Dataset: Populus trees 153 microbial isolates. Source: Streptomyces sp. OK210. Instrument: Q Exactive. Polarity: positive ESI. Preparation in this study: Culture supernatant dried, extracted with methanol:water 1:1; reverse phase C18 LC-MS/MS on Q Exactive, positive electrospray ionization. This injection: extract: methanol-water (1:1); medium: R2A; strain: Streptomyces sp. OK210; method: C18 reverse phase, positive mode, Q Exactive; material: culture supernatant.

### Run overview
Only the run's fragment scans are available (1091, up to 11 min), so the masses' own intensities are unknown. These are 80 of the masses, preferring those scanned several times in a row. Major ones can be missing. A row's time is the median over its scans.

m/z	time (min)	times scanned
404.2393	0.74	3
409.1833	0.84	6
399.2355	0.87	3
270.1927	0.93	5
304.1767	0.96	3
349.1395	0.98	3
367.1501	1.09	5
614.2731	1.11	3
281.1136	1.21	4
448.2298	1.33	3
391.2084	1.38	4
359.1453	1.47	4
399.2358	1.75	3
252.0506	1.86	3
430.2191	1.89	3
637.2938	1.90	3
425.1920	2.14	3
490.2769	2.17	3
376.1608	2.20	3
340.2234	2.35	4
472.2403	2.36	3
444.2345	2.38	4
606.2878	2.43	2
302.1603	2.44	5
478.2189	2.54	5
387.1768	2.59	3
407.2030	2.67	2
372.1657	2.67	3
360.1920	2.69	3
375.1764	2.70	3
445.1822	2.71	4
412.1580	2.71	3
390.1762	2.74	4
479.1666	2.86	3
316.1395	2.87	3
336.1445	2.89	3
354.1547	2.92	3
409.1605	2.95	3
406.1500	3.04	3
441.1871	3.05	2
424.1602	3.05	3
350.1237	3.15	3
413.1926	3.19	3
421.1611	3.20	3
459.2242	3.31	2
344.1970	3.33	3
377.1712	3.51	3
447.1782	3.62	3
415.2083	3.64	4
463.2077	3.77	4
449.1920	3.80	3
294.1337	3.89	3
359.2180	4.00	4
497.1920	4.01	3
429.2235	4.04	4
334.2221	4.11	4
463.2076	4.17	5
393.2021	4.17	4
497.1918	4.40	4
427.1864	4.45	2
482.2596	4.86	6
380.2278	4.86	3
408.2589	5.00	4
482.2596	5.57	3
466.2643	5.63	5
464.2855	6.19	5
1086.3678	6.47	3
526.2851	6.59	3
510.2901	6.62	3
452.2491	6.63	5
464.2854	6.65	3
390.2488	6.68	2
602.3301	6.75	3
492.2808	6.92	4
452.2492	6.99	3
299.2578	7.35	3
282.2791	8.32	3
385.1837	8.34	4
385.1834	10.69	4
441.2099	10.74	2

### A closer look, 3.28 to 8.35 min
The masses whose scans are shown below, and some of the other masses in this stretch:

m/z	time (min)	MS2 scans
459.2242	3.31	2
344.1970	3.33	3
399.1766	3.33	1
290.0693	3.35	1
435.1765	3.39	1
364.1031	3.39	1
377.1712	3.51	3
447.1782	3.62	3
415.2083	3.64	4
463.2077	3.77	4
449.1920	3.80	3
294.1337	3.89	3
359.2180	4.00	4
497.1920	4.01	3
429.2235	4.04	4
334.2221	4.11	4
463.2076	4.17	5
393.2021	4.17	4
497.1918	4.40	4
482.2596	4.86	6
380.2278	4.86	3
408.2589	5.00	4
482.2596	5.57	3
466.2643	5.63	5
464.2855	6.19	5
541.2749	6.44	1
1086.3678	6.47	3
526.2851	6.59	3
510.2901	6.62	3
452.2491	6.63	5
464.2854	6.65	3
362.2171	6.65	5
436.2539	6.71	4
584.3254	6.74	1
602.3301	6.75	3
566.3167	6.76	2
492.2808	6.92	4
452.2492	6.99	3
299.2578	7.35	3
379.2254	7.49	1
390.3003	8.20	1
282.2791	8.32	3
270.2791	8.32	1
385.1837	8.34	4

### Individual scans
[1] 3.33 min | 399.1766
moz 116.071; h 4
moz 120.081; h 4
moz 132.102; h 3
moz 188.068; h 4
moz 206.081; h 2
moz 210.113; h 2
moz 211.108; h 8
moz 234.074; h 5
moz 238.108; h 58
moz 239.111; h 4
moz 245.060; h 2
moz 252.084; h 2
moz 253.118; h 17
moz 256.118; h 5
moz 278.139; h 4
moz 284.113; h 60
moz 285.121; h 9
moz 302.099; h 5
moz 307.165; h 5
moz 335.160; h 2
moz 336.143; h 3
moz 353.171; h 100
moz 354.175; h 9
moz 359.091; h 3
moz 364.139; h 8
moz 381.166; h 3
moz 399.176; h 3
Ion formula probably C18H27N2O8+.
Peaks: 399.176 precursor | 364.139 C18H22NO7+ loss of H2O + NH3 | 353.171 C17H25N2O6+ loss of CH2O2 | 307.165 C16H23N2O4+ loss of C2H4O4 | 284.113 C13H18NO6+ | 256.118 C12H18NO5+ | 253.118 C12H17N2O4+ | 238.108 C12H16NO4+ | 211.108 C10H15N2O3+ | 120.081 C8H10N+

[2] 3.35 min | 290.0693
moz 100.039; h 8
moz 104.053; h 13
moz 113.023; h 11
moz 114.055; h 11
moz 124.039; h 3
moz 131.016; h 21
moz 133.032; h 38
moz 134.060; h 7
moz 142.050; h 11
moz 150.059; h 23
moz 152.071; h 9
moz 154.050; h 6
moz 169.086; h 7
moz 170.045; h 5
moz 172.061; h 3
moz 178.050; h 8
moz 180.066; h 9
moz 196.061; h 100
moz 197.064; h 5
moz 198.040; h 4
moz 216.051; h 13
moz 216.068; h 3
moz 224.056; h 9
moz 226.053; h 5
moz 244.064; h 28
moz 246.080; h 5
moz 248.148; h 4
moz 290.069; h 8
Ion C11H16NO6S+, likely [M+H]+ of C11H15NO6S; structure open. Likely class: Carboxylic acids and derivatives.
Peaks: 290.069 precursor | 246.080 C10H16NO4S+ loss of CO2 | 244.064 C10H14NO4S+ loss of CH2O2 | 226.053 C10H12NO3S+ loss of CH2O2 + H2O | 224.056 C10H10NO5+ | 216.051 C8H10NO6+ loss of C3H6S | 198.040 C8H8NO5+ loss of C3H8OS | 196.061 C9H10NO4+ loss of C2H6O2S | 180.066 C9H10NO3+ | 178.050 C9H8NO3+ | 170.045 C7H8NO4+ | 169.086 C9H13O3+ | 154.050 C7H8NO3+ | 152.071 C8H10NO2+ | 150.059 C5H12NO2S+ | 142.050 C6H8NO3+ | 134.060 C8H8NO+ | 133.032 C5H9O2S+ | 131.016 C5H7O2S+ | 114.055 C5H8NO2+ | 113.023 C5H5O3+ | 104.053 C4H10NS+ | 100.039 C4H6NO2+

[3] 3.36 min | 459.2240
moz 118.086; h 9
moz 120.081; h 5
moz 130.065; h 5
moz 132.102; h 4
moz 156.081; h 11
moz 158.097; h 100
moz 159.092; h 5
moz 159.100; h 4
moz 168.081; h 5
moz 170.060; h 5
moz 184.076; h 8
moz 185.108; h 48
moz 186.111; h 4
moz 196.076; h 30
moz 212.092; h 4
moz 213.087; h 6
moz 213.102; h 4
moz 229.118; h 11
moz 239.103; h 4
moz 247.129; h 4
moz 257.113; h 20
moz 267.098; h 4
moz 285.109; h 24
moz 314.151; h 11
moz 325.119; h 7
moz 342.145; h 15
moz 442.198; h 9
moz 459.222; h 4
Ion C23H31N4O6+, likely [M+H]+ of C23H30N4O6; structure open. Likely class: Carboxylic acids and derivatives.
Peaks: 459.222 precursor | 442.198 C23H28N3O6+ loss of NH3 | 342.145 C18H20N3O4+ | 325.119 C18H17N2O4+ | 314.151 C17H20N3O3+ | 285.109 C12H17N2O6+ | 267.098 C12H15N2O5+ | 257.113 C11H17N2O5+ | 229.118 C10H17N2O4+ | 213.102 C13H13N2O+ | 213.087 C9H13N2O4+ | 196.076 C13H10NO+ | 185.108 C12H13N2+ | 184.076 C12H10NO+ | 170.060 C11H8NO+ | 168.081 C12H10N+ | 159.092 C10H11N2+ | 158.097 C11H12N+ | 156.081 C11H10N+ | 130.065 C9H8N+ | 120.081 C8H10N+ | 118.086 C5H12NO2+

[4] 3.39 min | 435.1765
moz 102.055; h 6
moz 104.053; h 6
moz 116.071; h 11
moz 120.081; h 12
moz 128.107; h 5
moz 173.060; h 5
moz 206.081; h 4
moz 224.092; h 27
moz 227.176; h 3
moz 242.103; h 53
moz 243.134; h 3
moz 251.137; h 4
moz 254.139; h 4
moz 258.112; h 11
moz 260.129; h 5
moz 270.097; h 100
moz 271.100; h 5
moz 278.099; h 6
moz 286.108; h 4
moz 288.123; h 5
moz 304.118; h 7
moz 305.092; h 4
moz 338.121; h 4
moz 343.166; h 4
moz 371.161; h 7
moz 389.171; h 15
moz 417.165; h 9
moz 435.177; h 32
Ion C21H27N2O8+, likely [M+H]+ of C21H26N2O8; structure open. Likely class: Carboxylic acids and derivatives.
Peaks: 435.177 precursor | 417.165 C21H25N2O7+ loss of H2O | 389.171 C20H25N2O6+ loss of CH2O2 | 371.161 C20H23N2O5+ loss of CH2O2 + H2O | 343.166 C19H23N2O4+ loss of C2H4O4 | 304.118 C16H18NO5+ | 288.123 C16H18NO4+ | 270.097 C12H16NO6+ | 260.129 C15H18NO3+ | 258.112 C15H16NO3+ | 254.139 C13H20NO4+ | 242.103 C11H16NO5+ | 224.092 C11H14NO4+ | 206.081 C11H12NO3+ | 173.060 C11H9O2+ | 128.107 C7H14NO+ | 120.081 C8H10N+ | 116.071 C5H10NO2+ | 102.055 C4H8NO2+

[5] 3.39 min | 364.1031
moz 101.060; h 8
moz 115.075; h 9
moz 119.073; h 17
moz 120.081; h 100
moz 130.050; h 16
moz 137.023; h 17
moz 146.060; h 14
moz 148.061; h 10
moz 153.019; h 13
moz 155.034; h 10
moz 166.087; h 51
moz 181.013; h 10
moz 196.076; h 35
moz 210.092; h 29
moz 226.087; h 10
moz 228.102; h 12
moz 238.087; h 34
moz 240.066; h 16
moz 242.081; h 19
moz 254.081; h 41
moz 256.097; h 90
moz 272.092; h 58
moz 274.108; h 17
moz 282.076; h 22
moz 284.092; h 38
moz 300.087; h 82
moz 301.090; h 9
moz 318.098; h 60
Ion C17H18NO8+, likely [M+H]+ of C17H17NO8; structure open. Likely class: Carboxylic acids and derivatives.
Peaks: 318.098 C16H16NO6+ loss of CH2O2 | 300.087 C16H14NO5+ loss of CH2O2 + H2O | 284.092 C16H14NO4+ loss of CH4O4 | 282.076 C16H12NO4+ | 274.108 C15H16NO4+ loss of C2H2O4 | 272.092 C15H14NO4+ loss of C2H4O4 | 256.097 C15H14NO3+ | 254.081 C15H12NO3+ | 242.081 C14H12NO3+ | 240.066 C14H10NO3+ | 238.087 C15H12NO2+ | 228.102 C14H14NO2+ | 226.087 C14H12NO2+ | 210.092 C14H12NO+ | 196.076 C13H10NO+ | 181.013 C8H5O5+ | 166.087 C9H12NO2+ | 155.034 C7H7O4+ | 153.019 C7H5O4+ | 148.061 C5H10NO4+ | 146.060 C9H8NO+ | 137.023 C7H5O3+ | 130.050 C5H8NO3+ | 120.081 C8H10N+ | 119.073 C8H9N+• | 115.075 C6H11O2+ | 101.060 C5H9O2+

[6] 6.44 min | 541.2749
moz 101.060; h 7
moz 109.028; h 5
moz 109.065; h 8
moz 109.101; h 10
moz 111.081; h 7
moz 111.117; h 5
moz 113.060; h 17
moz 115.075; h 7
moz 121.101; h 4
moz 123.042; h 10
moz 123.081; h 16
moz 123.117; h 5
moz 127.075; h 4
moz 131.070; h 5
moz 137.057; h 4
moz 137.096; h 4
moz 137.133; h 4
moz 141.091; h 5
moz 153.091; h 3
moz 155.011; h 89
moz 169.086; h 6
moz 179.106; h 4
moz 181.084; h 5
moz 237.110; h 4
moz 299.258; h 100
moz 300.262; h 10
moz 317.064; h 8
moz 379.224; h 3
Low-mass fragments fit 131.070 C6H11O3+, 123.117 C9H15+, 123.081 C8H11O+, 115.075 C6H11O2+, 113.060 C6H9O2+, 111.081 C7H11O+, 109.101 C8H13+, 109.065 C7H9O+, 109.028 C6H5O2+, 101.060 C5H9O2+.

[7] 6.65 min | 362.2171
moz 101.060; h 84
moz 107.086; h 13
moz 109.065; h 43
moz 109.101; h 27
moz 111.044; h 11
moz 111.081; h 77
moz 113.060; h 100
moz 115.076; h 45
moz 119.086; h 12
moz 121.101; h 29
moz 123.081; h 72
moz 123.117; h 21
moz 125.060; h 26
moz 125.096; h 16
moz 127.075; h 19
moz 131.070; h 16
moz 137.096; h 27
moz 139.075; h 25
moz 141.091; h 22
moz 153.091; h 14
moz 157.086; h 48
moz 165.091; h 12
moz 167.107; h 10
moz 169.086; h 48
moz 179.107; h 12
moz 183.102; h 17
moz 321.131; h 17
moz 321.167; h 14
Ion C17H32NO7+, likely [M+NH4]+ of C17H28O7; structure open.
Peaks: 183.102 C10H15O3+ | 179.107 C11H15O2+ | 169.086 C9H13O3+ | 167.107 C10H15O2+ | 165.091 C10H13O2+ | 157.086 C8H13O3+ | 153.091 C9H13O2+ | 141.091 C8H13O2+ | 139.075 C8H11O2+ | 137.096 C9H13O+ | 131.070 C6H11O3+ | 127.075 C7H11O2+ | 125.096 C8H13O+ | 125.060 C7H9O2+ | 123.117 C9H15+ | 123.081 C8H11O+ | 121.101 C9H13+ | 119.086 C9H11+ | 115.076 C6H11O2+ | 113.060 C6H9O2+ | 111.081 C7H11O+ | 111.044 C6H7O2+ | 109.101 C8H13+ | 109.065 C7H9O+ | 107.086 C8H11+ | 101.060 C5H9O2+

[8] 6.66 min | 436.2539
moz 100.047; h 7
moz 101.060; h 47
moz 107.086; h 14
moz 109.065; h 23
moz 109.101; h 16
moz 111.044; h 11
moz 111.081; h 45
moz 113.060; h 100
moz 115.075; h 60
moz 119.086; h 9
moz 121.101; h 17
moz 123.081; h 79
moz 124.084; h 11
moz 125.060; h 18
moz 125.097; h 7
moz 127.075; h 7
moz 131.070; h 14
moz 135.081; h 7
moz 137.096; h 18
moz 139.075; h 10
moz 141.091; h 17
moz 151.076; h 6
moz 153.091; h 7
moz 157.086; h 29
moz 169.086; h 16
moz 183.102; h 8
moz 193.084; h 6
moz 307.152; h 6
Ion C20H38NO9+, likely [M+NH4]+ of C20H34O9; structure open.
Peaks: 183.102 C10H15O3+ | 169.086 C9H13O3+ | 157.086 C8H13O3+ | 153.091 C9H13O2+ | 151.076 C9H11O2+ | 141.091 C8H13O2+ | 139.075 C8H11O2+ | 137.096 C9H13O+ | 135.081 C9H11O+ | 131.070 C6H11O3+ | 127.075 C7H11O2+ | 125.097 C8H13O+ | 125.060 C7H9O2+ | 123.081 C8H11O+ | 121.101 C9H13+ | 119.086 C9H11+ | 115.075 C6H11O2+ | 113.060 C6H9O2+ | 111.081 C7H11O+ | 111.044 C6H7O2+ | 109.101 C8H13+ | 109.065 C7H9O+ | 107.086 C8H11+ | 101.060 C5H9O2+

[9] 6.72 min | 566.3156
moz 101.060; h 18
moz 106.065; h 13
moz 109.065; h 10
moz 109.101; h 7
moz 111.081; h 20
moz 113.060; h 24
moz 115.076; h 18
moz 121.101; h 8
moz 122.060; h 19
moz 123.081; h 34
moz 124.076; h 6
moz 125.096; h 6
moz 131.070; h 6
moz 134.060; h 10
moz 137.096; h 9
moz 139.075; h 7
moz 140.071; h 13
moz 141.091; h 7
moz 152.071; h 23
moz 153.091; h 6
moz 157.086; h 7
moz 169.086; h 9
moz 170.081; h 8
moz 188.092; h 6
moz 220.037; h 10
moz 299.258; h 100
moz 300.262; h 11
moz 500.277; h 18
Ranked ion formulas (unconfirmed): C30H48NO7S+ 0.19; C26H48NO12+ 0.15. Low-mass fragments fit 170.081 C8H12NO3+, 157.086 C8H13O3+, 152.071 C8H10NO2+, 141.091 C8H13O2+, 140.071 C7H10NO2+, 137.096 C9H13O+, 131.070 C6H11O3+, 125.096 C8H13O+, 124.076 C7H10NO+, 123.081 C8H11O+, 122.060 C7H8NO+, 121.101 C9H13+, 115.076 C6H11O2+, 113.060 C6H9O2+, 111.081 C7H11O+, 109.101 C8H13+, 109.065 C7H9O+, 106.065 C7H8N+, 101.060 C5H9O2+.

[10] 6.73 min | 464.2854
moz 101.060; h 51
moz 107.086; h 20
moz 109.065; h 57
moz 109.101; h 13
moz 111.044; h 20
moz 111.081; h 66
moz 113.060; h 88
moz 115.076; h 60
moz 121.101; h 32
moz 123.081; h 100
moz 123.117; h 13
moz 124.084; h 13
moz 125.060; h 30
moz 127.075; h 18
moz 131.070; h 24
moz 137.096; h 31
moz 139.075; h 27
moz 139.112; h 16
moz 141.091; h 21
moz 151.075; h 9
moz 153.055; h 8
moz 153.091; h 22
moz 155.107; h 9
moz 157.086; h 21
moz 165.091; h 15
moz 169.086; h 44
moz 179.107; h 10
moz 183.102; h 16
Ion C22H42NO9+, likely [M+NH4]+ of C22H38O9; structure open.
Peaks: 183.102 C10H15O3+ | 179.107 C11H15O2+ | 169.086 C9H13O3+ | 165.091 C10H13O2+ | 157.086 C8H13O3+ | 155.107 C9H15O2+ | 153.091 C9H13O2+ | 153.055 C8H9O3+ | 151.075 C9H11O2+ | 141.091 C8H13O2+ | 139.112 C9H15O+ | 139.075 C8H11O2+ | 137.096 C9H13O+ | 131.070 C6H11O3+ | 127.075 C7H11O2+ | 125.060 C7H9O2+ | 123.117 C9H15+ | 123.081 C8H11O+ | 121.101 C9H13+ | 115.076 C6H11O2+ | 113.060 C6H9O2+ | 111.081 C7H11O+ | 111.044 C6H7O2+ | 109.101 C8H13+ | 109.065 C7H9O+ | 107.086 C8H11+ | 101.060 C5H9O2+

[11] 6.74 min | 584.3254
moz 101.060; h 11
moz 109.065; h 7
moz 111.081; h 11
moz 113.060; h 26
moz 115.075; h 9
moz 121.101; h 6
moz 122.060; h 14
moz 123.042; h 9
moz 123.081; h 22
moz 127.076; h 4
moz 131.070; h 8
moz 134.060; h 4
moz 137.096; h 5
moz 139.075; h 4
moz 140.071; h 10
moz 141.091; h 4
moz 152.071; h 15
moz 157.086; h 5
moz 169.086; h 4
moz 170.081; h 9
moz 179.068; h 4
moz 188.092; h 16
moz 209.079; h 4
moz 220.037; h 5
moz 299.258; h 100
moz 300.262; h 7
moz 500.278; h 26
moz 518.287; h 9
Low-mass fragments fit 170.081 C8H12NO3+, 152.071 C8H10NO2+, 140.071 C7H10NO2+, 131.070 C6H11O3+, 123.081 C8H11O+, 122.060 C7H8NO+, 121.101 C9H13+, 115.075 C6H11O2+, 113.060 C6H9O2+, 111.081 C7H11O+, 109.065 C7H9O+, 101.060 C5H9O2+.

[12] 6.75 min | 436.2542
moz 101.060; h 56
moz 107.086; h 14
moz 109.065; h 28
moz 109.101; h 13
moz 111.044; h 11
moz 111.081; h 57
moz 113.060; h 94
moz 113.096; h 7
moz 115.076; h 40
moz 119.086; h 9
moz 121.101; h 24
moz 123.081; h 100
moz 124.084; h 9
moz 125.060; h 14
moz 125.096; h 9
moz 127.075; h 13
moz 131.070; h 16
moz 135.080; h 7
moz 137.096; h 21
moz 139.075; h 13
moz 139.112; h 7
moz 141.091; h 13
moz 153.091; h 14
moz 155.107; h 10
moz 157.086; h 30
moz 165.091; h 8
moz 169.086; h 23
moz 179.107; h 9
Ion C20H38NO9+, likely [M+NH4]+ of C20H34O9; structure open.
Peaks: 179.107 C11H15O2+ | 169.086 C9H13O3+ | 165.091 C10H13O2+ | 157.086 C8H13O3+ | 155.107 C9H15O2+ | 153.091 C9H13O2+ | 141.091 C8H13O2+ | 139.112 C9H15O+ | 139.075 C8H11O2+ | 137.096 C9H13O+ | 135.080 C9H11O+ | 131.070 C6H11O3+ | 127.075 C7H11O2+ | 125.096 C8H13O+ | 125.060 C7H9O2+ | 123.081 C8H11O+ | 121.101 C9H13+ | 119.086 C9H11+ | 115.076 C6H11O2+ | 113.096 C7H13O+ | 113.060 C6H9O2+ | 111.081 C7H11O+ | 111.044 C6H7O2+ | 109.101 C8H13+ | 109.065 C7H9O+ | 107.086 C8H11+ | 101.060 C5H9O2+

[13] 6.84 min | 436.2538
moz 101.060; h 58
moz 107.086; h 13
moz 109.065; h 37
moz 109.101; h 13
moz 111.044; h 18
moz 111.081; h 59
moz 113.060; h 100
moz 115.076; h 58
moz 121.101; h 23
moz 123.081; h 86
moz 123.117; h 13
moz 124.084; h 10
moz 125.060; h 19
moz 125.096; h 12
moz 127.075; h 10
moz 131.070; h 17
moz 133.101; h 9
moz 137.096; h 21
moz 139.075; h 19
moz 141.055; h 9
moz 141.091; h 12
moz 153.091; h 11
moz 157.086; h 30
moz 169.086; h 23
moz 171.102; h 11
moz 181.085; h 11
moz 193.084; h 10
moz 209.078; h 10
Ion C20H38NO9+, likely [M+NH4]+ of C20H34O9; structure open.
Peaks: 171.102 C9H15O3+ | 169.086 C9H13O3+ | 157.086 C8H13O3+ | 153.091 C9H13O2+ | 141.091 C8H13O2+ | 141.055 C7H9O3+ | 139.075 C8H11O2+ | 137.096 C9H13O+ | 133.101 C10H13+ | 131.070 C6H11O3+ | 127.075 C7H11O2+ | 125.096 C8H13O+ | 125.060 C7H9O2+ | 123.117 C9H15+ | 123.081 C8H11O+ | 121.101 C9H13+ | 115.076 C6H11O2+ | 113.060 C6H9O2+ | 111.081 C7H11O+ | 111.044 C6H7O2+ | 109.101 C8H13+ | 109.065 C7H9O+ | 107.086 C8H11+ | 101.060 C5H9O2+

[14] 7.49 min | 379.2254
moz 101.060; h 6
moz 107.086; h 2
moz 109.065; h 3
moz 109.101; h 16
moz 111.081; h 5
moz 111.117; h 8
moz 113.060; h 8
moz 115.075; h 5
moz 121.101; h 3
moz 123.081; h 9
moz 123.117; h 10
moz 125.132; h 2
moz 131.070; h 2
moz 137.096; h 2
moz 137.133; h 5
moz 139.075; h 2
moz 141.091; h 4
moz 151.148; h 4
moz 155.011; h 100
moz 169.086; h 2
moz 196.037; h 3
Low-mass fragments fit 123.117 C9H15+, 123.081 C8H11O+, 113.060 C6H9O2+, 111.117 C8H15+, 111.081 C7H11O+, 109.101 C8H13+, 101.060 C5H9O2+.

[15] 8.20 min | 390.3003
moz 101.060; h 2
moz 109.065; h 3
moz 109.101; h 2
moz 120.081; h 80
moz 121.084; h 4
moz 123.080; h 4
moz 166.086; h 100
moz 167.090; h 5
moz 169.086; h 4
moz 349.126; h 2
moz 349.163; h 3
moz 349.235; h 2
Likely Phe-C15:0, CCCCCCCCCCCCCCC(=O)NC(Cc1ccccc1)C(=O)O or a close isomer (C24H39NO3, [M+H]+). Likely class: Carboxylic acids and derivatives.
Peaks: 169.086 C9H13O3+ | 166.086 C9H12NO2+ | 123.080 C8H11O+ | 120.081 C8H10N+

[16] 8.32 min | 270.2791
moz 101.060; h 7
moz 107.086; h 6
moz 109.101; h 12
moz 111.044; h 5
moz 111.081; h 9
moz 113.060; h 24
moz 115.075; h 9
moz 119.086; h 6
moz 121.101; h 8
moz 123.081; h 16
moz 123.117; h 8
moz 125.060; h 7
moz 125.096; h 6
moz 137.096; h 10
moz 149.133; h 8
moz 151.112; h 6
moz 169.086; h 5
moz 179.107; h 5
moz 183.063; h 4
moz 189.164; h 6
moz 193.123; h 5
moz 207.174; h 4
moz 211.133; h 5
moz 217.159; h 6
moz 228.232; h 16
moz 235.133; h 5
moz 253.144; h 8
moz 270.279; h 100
Precursor loses C3H6 to 228.232.

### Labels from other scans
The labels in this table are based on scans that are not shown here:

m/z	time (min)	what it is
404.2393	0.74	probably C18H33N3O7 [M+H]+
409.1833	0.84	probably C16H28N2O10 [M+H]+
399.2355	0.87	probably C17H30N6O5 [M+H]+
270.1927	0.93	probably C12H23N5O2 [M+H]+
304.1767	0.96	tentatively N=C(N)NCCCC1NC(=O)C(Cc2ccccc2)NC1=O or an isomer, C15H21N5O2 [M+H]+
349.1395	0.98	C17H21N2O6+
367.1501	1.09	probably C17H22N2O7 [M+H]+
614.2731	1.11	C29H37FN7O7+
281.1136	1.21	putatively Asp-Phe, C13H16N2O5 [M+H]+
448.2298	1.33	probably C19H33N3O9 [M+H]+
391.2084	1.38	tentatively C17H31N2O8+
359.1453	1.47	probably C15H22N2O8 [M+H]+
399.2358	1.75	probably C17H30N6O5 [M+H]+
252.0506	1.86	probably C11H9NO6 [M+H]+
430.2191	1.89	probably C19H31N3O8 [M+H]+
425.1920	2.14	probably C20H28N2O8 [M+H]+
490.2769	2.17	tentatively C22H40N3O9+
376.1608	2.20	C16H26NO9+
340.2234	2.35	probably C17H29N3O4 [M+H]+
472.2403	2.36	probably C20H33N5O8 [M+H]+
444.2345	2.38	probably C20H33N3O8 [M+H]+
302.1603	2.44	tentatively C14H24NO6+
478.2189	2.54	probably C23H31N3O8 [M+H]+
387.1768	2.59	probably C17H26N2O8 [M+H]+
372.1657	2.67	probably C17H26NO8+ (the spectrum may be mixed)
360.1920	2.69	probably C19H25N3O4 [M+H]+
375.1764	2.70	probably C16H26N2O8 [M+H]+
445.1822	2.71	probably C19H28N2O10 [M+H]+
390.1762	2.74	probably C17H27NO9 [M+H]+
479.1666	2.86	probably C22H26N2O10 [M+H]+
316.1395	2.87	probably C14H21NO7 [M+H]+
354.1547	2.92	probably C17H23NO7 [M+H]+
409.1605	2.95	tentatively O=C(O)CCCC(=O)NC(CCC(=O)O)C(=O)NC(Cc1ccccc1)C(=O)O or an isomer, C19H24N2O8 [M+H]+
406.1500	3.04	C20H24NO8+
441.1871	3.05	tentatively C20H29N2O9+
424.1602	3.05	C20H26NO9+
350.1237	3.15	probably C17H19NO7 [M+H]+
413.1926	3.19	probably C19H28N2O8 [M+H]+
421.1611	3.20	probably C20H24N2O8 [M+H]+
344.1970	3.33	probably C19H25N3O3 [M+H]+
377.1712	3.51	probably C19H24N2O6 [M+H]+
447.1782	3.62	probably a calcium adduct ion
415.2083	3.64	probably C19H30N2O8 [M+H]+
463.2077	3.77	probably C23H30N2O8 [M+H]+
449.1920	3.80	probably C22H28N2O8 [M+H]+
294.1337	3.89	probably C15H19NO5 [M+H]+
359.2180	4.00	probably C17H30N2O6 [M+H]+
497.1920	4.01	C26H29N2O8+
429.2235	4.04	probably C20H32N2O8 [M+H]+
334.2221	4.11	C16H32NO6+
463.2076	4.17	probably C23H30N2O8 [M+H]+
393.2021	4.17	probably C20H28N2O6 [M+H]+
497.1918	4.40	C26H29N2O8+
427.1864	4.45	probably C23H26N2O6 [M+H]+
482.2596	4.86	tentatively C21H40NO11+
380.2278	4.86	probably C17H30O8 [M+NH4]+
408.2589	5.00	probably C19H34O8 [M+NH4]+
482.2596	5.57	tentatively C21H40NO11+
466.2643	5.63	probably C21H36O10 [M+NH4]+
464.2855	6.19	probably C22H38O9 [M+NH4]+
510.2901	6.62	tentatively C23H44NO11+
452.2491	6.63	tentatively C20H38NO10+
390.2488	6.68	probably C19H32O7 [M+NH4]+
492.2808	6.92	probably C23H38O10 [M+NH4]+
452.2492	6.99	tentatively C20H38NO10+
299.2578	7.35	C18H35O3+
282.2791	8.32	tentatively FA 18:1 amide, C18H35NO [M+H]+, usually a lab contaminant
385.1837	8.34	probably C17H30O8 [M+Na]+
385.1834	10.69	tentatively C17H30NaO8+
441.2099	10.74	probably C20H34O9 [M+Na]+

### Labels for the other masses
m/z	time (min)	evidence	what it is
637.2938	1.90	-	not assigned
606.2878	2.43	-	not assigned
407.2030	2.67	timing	probably [M+NH4]+ of the molecule that gives 390.1762 (C17H27NO9)
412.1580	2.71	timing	probably [M+Na]+ of the molecule that gives 390.1762 (C17H27NO9)
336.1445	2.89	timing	probably [M+H-H2O]+ of the molecule that gives 354.1547 (C17H23NO7)
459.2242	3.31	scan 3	probably C23H30N4O6 [M+H]+
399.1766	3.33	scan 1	tentatively C18H27N2O8+
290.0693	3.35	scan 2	probably C11H15NO6S [M+H]+
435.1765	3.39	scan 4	probably C21H26N2O8 [M+H]+
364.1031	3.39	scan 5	probably C17H17NO8 [M+H]+
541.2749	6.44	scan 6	not assigned
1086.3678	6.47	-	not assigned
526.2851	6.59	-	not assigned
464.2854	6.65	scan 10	probably C22H38O9 [M+NH4]+
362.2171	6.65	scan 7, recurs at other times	probably C17H28O7 [M+NH4]+ (perhaps background, or a peak's tail)
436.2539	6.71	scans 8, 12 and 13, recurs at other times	probably C20H34O9 [M+NH4]+ (perhaps background, or a peak's tail)
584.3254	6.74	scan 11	not assigned
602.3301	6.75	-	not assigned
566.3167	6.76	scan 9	not assigned
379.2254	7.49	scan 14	not assigned
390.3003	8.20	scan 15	likely Phe-C15:0 or an isomer, C24H39NO3 [M+H]+
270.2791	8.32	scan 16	not assigned

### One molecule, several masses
- At 2.74 min, 3 masses probably come from one molecule, C17H27NO9: 390.1762 [M+H]+, 412.1580 [M+Na]+ and 407.2030 [M+NH4]+.
- At 2.92 min, 2 masses probably come from one molecule, C17H23NO7: 354.1547 [M+H]+ and 336.1445 [M+H-H2O]+.